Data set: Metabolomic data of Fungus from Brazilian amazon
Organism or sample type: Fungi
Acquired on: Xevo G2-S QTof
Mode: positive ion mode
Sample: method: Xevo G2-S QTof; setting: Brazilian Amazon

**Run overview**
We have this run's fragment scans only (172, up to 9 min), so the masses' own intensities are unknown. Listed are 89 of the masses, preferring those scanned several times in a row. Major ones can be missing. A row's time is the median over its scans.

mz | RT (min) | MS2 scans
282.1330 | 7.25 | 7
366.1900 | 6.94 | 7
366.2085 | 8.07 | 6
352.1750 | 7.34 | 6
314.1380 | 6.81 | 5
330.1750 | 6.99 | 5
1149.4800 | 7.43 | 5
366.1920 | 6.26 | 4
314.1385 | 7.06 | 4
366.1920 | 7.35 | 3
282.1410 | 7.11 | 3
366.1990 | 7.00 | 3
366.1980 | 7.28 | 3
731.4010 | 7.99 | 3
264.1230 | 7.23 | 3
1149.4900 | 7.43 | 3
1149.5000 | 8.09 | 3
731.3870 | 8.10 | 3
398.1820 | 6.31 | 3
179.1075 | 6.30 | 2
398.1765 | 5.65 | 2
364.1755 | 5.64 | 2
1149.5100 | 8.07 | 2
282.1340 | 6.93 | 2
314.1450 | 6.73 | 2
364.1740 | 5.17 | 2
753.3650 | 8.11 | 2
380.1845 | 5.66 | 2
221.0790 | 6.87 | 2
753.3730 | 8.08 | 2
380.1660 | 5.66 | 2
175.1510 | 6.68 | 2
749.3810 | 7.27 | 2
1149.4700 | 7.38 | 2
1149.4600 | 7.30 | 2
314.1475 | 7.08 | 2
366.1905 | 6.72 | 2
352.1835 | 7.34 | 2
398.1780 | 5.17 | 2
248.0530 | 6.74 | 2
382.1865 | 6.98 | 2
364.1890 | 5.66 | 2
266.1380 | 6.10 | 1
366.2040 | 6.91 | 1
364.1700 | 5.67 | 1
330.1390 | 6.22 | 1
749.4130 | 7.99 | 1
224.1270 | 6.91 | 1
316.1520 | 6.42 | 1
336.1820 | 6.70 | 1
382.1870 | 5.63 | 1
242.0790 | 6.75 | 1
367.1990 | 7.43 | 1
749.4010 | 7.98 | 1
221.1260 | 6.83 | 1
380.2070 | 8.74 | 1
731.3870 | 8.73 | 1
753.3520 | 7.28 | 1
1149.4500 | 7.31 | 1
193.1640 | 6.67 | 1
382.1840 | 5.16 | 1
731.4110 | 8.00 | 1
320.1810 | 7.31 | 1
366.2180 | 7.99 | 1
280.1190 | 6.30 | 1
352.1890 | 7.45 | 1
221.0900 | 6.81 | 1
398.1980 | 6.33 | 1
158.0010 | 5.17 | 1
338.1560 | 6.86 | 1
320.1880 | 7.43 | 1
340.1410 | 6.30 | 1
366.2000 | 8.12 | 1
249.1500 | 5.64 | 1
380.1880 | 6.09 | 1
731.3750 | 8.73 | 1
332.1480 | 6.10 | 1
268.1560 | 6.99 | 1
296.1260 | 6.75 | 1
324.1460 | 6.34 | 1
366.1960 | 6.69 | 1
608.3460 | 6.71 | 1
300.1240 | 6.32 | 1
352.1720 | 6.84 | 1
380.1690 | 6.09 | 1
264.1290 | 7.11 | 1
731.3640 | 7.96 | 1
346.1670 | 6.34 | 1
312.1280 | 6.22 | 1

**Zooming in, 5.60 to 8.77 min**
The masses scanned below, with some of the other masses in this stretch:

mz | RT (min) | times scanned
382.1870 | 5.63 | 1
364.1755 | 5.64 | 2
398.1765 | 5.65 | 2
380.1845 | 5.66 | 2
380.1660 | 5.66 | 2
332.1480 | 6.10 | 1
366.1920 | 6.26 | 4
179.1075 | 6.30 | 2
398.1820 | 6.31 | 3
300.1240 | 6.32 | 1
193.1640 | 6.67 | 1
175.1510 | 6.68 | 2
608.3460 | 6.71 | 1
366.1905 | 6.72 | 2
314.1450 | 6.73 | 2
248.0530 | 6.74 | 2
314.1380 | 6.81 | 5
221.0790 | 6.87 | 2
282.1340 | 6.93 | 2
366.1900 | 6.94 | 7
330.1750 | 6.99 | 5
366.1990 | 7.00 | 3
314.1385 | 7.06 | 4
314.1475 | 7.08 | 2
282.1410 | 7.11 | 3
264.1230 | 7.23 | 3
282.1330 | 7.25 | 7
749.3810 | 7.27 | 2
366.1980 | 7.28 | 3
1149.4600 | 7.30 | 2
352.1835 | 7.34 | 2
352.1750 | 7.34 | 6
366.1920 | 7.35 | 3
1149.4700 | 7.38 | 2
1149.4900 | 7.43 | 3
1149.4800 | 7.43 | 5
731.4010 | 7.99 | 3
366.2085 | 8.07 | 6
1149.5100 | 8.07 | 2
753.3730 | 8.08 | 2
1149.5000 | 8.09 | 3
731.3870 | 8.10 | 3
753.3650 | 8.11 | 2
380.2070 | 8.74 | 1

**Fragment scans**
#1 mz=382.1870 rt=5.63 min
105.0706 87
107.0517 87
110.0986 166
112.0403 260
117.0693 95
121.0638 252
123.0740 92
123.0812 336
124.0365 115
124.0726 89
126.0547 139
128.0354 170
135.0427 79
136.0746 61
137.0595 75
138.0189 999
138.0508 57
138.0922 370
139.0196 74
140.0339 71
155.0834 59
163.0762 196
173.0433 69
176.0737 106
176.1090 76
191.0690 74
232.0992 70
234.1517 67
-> Peaks explained: 163.0762 C10H11O2+, 138.0922 C8H12NO+, 126.0547 C6H8NO2+, 117.0693 C9H9+, 112.0403 C5H6NO2+, 105.0706 C8H9+. Ion formula probably C19H28NO7+. (p = 0.59)

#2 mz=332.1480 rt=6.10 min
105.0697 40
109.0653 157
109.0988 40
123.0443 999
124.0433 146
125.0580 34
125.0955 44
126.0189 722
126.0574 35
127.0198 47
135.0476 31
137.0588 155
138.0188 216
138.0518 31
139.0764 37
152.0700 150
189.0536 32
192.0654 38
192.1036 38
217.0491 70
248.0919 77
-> Assigned ions: 126.0189 C5H4NO3+, 123.0443 C7H7O2+. Ion formula probably C18H22NO5+. (p = 0.56)

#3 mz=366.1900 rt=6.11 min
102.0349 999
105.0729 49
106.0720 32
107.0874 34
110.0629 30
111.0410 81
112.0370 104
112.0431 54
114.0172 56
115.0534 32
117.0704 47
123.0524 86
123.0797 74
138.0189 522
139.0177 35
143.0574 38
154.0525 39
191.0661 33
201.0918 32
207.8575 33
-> Ion formula C19H28NO6+; adduct and structure open. A better scan would help confirm this.

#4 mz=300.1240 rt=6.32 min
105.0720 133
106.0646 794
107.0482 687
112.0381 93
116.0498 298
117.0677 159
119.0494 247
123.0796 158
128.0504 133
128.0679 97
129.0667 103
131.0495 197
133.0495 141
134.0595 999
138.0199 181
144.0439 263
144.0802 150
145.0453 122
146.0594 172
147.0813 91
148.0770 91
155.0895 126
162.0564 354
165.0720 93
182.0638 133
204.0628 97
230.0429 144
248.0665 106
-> Peaks explained: 134.0595 C8H8NO+, 106.0646 C7H8N+. Ion C17H18NO4+, likely [M+H]+ of C17H17NO4; structure open. (p = 0.73)

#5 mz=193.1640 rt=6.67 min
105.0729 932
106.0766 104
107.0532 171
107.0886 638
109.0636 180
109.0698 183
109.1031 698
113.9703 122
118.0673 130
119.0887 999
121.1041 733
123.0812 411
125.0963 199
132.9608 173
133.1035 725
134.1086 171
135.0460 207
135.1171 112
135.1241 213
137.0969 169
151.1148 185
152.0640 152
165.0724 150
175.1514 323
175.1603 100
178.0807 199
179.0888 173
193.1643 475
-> Ion formula probably C10H25OS+. Another ion of the same compound would help confirm this.

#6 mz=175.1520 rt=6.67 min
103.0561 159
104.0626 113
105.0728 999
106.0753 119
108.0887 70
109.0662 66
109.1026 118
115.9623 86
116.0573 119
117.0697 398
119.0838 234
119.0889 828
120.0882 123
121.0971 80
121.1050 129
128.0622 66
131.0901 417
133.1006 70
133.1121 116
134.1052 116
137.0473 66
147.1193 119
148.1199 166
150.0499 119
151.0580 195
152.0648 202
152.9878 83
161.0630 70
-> Mass differences fit C4H8 to 119.0889. Assigned ions: 119.0889 C6H15S+, 105.0728 C5H13S+. Ion formula probably C10H23S+.

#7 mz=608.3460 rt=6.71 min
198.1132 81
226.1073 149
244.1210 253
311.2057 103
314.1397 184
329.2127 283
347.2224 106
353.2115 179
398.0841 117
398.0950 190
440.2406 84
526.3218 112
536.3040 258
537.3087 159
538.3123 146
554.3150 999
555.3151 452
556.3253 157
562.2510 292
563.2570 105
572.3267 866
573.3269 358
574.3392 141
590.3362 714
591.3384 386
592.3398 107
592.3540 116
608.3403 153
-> Mass differences fit H2O to 590.3362, 3 H2O to 554.3150. Assigned ions: 555.3151 C29H47O10+, 353.2115 C23H29O3+, 314.1397 C18H20NO4+. Ion formula probably C32H50NO10+.

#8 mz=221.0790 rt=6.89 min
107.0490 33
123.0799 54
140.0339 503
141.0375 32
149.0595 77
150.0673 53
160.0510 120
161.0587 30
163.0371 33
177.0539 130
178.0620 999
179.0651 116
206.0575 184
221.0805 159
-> Assigned ions: 177.0539 C10H9O3+, 149.0595 C9H9O2+. Ion C12H13O4+, likely [M+H]+ of C12H12O4; structure open. (p = 0.80)

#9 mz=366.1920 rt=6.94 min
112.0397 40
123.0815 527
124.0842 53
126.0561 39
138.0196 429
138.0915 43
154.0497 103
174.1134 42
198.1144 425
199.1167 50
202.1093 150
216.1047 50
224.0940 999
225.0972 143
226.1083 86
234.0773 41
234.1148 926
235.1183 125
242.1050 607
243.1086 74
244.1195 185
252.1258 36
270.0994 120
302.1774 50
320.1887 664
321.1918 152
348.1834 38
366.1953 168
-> Assigned product ions: 226.1083 C11H16NO4+, 174.1134 C8H16NO3+, 154.0497 C7H8NO3+, 138.0915 C8H12NO+. Ion C19H28NO6+, likely [M+H]+ of C19H27NO6; structure open.

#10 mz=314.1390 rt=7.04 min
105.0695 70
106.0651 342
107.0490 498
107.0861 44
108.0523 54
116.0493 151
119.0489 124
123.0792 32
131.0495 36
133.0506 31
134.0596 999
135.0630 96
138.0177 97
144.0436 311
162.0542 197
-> Assigned ions: 134.0596 C8H8NO+, 107.0490 C7H7O+. Ion C18H20NO4+, likely [M+H]+ of C18H19NO4; structure open. (p = 0.84).
Structure candidates for C18H19NO4 [M+H]+, most likely first: 0.22 CC=CCC(C)C(=O)c1c(O)c(-c2ccc(O)cc2)c[nH]c1=O | 0.03 C=CC(C(=O)c1c(O)c(-c2ccc(O)cc2)c[nH]c1=O)C(C)C | 0.75 not listed

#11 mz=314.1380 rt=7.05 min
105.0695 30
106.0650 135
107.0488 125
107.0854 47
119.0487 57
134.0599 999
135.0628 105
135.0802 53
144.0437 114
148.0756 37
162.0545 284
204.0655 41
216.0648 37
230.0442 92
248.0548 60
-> Peaks explained: 162.0545 C9H8NO2+, 134.0599 C8H8NO+. Ion C18H20NO4+, likely [M+H]+ of C18H19NO4; structure open. (p = 0.84).
Structure candidates for C18H19NO4 [M+H]+, most likely first: 0.22 CC=CCC(C)C(=O)c1c(O)c(-c2ccc(O)cc2)c[nH]c1=O | 0.03 C=CC(C(=O)c1c(O)c(-c2ccc(O)cc2)c[nH]c1=O)C(C)C | 0.75 not listed

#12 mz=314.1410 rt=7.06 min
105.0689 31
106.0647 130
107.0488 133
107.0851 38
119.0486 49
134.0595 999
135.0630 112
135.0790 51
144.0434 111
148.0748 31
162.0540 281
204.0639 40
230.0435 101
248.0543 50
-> Assigned ions: 162.0540 C9H8NO2+, 134.0595 C8H8NO+. Ion C18H20NO4+, likely [M+H]+ of C18H19NO4; structure open. (p = 0.83).
Structure candidates for C18H19NO4 [M+H]+, most likely first: 0.22 CC=CCC(C)C(=O)c1c(O)c(-c2ccc(O)cc2)c[nH]c1=O | 0.03 C=CC(C(=O)c1c(O)c(-c2ccc(O)cc2)c[nH]c1=O)C(C)C | 0.75 not listed

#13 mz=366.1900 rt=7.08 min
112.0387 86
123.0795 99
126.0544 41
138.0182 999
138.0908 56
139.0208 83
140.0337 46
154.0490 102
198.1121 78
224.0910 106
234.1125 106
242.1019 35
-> Ion C19H28NO6+, likely [M+H]+ of C19H27NO6; structure open. A better scan would help confirm this. (p = 0.90).
Structure candidates for C19H27NO6 [M+H]+, most likely first: 0.31 Harzianic acid, CCCC=CC=CC(O)=C1C(=O)C(CC(O)(C(=O)O)C(C)C)N(C)C1=O | 0.69 not listed

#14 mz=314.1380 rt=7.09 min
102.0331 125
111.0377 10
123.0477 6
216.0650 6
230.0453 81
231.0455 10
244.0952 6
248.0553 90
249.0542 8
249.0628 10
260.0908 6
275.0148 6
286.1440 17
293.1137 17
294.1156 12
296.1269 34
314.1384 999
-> Mass differences fit H2O to 296.1269, CO to 286.1440. Ion C18H20NO4+, likely [M+H]+ of C18H19NO4; structure open. A better scan would help confirm this. (p = 0.79).
Structure candidates for C18H19NO4 [M+H]+, most likely first: 0.18 CC=CCC(C)C(=O)c1c(O)c(-c2ccc(O)cc2)c[nH]c1=O | 0.03 C=CC(C(=O)c1c(O)c(-c2ccc(O)cc2)c[nH]c1=O)C(C)C | 0.79 not listed

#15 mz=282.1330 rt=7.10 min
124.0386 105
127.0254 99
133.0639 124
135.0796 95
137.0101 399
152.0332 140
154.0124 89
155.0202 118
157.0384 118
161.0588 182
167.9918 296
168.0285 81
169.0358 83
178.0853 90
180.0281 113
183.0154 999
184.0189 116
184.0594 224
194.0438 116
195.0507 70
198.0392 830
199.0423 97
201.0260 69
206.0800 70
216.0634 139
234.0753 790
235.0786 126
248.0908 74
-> Tentatively Harzianopyridone, CC=CCC(C)C(=O)c1c(O)nc(OC)c(OC)c1O (C14H19NO5, [M+H]+). A better scan would help confirm this. (p = 0.56).
Structure candidates for C14H19NO5 [M+H]+, most likely first: 0.56 Harzianopyridone, CC=CCC(C)C(=O)c1c(O)nc(OC)c(OC)c1O | 0.44 not listed

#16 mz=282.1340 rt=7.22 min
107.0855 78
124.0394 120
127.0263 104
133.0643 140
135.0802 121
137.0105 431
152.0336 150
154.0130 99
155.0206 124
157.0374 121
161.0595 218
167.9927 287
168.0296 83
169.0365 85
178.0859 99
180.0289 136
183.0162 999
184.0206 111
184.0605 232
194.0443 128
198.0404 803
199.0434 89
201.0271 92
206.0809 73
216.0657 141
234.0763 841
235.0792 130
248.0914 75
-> Tentatively Harzianopyridone, CC=CCC(C)C(=O)c1c(O)nc(OC)c(OC)c1O (C14H19NO5, [M+H]+). A better scan would help confirm this. (p = 0.61).
Structure candidates for C14H19NO5 [M+H]+, most likely first: 0.61 Harzianopyridone, CC=CCC(C)C(=O)c1c(O)nc(OC)c(OC)c1O | 0.39 not listed

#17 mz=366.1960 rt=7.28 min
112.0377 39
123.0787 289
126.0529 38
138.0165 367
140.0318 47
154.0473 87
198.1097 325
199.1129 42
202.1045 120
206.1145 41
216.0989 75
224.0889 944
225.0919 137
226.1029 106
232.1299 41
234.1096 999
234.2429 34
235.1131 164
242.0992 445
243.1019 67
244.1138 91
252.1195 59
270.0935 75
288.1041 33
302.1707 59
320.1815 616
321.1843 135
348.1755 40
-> Probably not a sample metabolite as such: calcium adduct ion, CaC15H36NO4S+. (p = 0.51)

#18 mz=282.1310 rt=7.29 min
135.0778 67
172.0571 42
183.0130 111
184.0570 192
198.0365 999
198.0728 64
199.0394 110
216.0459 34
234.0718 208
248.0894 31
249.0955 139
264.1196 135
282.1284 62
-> Mass differences fit H2O to 264.1196. Ion formula C14H20NO5+; adduct and structure open. A better scan would help confirm this. Some main peaks are unassigned, so the spectrum may be mixed.

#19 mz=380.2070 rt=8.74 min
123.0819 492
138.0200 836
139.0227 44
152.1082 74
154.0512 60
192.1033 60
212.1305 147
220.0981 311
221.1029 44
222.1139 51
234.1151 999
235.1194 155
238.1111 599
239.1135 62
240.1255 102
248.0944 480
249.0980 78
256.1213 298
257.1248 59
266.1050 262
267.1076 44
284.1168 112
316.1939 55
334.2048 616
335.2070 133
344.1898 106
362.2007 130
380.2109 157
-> Ion formula C20H30NO6+; adduct and structure open. Some main peaks are unassigned, so the spectrum may be mixed.

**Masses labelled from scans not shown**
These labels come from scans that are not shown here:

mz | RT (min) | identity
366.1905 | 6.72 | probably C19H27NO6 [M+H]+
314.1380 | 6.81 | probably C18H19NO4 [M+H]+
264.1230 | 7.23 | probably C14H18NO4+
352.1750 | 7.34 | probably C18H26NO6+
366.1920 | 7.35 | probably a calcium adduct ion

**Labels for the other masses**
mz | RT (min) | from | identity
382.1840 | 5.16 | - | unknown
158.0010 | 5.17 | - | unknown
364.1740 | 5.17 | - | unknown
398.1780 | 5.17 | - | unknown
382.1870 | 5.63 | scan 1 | tentatively C19H28NO7+
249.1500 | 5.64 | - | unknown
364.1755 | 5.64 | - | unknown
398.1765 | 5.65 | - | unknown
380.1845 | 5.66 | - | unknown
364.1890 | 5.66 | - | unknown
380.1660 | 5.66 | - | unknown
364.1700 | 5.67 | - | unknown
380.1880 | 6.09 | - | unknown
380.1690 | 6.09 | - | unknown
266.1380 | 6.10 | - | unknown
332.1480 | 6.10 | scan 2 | tentatively C18H22NO5+
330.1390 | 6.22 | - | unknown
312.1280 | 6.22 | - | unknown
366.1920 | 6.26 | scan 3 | probably C19H28NO6+
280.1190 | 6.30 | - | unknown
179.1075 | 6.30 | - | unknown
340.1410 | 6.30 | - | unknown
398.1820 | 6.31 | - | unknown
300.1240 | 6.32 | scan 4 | probably C17H17NO4 [M+H]+
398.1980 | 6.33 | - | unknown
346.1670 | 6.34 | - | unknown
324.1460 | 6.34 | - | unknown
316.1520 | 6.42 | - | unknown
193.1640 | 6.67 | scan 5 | tentatively C10H25OS+
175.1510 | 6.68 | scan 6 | tentatively C10H23S+
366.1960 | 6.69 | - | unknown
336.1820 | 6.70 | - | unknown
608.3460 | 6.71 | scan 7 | tentatively C32H50NO10+
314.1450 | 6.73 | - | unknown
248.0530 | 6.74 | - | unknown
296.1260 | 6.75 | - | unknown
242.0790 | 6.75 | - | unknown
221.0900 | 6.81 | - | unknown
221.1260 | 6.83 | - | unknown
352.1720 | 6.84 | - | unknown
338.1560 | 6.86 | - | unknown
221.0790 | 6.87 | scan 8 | probably C12H12O4 [M+H]+
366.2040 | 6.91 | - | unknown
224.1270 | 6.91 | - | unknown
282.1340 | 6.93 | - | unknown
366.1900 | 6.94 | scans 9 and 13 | probably C19H27NO6 [M+H]+
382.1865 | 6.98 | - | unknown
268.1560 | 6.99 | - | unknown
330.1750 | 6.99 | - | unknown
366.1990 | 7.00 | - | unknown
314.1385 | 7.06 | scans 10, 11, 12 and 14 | probably C18H19NO4 [M+H]+
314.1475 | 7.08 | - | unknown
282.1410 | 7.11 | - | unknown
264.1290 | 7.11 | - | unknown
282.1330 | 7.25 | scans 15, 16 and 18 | tentatively Harzianopyridone, C14H19NO5 [M+H]+
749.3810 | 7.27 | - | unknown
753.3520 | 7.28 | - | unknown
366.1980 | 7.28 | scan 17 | probably a calcium adduct ion
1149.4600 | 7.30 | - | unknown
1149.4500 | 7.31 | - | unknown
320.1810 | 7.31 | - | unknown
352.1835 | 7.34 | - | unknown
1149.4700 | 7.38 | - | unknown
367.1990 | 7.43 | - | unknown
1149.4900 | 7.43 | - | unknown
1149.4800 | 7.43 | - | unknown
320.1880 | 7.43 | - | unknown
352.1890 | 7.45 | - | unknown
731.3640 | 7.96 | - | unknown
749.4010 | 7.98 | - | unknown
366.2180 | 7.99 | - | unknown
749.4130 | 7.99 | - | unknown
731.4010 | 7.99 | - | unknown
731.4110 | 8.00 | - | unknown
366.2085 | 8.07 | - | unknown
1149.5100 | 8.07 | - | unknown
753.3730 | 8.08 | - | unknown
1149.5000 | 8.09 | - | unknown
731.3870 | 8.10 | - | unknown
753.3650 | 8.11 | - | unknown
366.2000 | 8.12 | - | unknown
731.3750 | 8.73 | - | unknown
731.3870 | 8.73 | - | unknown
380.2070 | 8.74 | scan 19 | probably C20H30NO6+ (the spectrum may be mixed)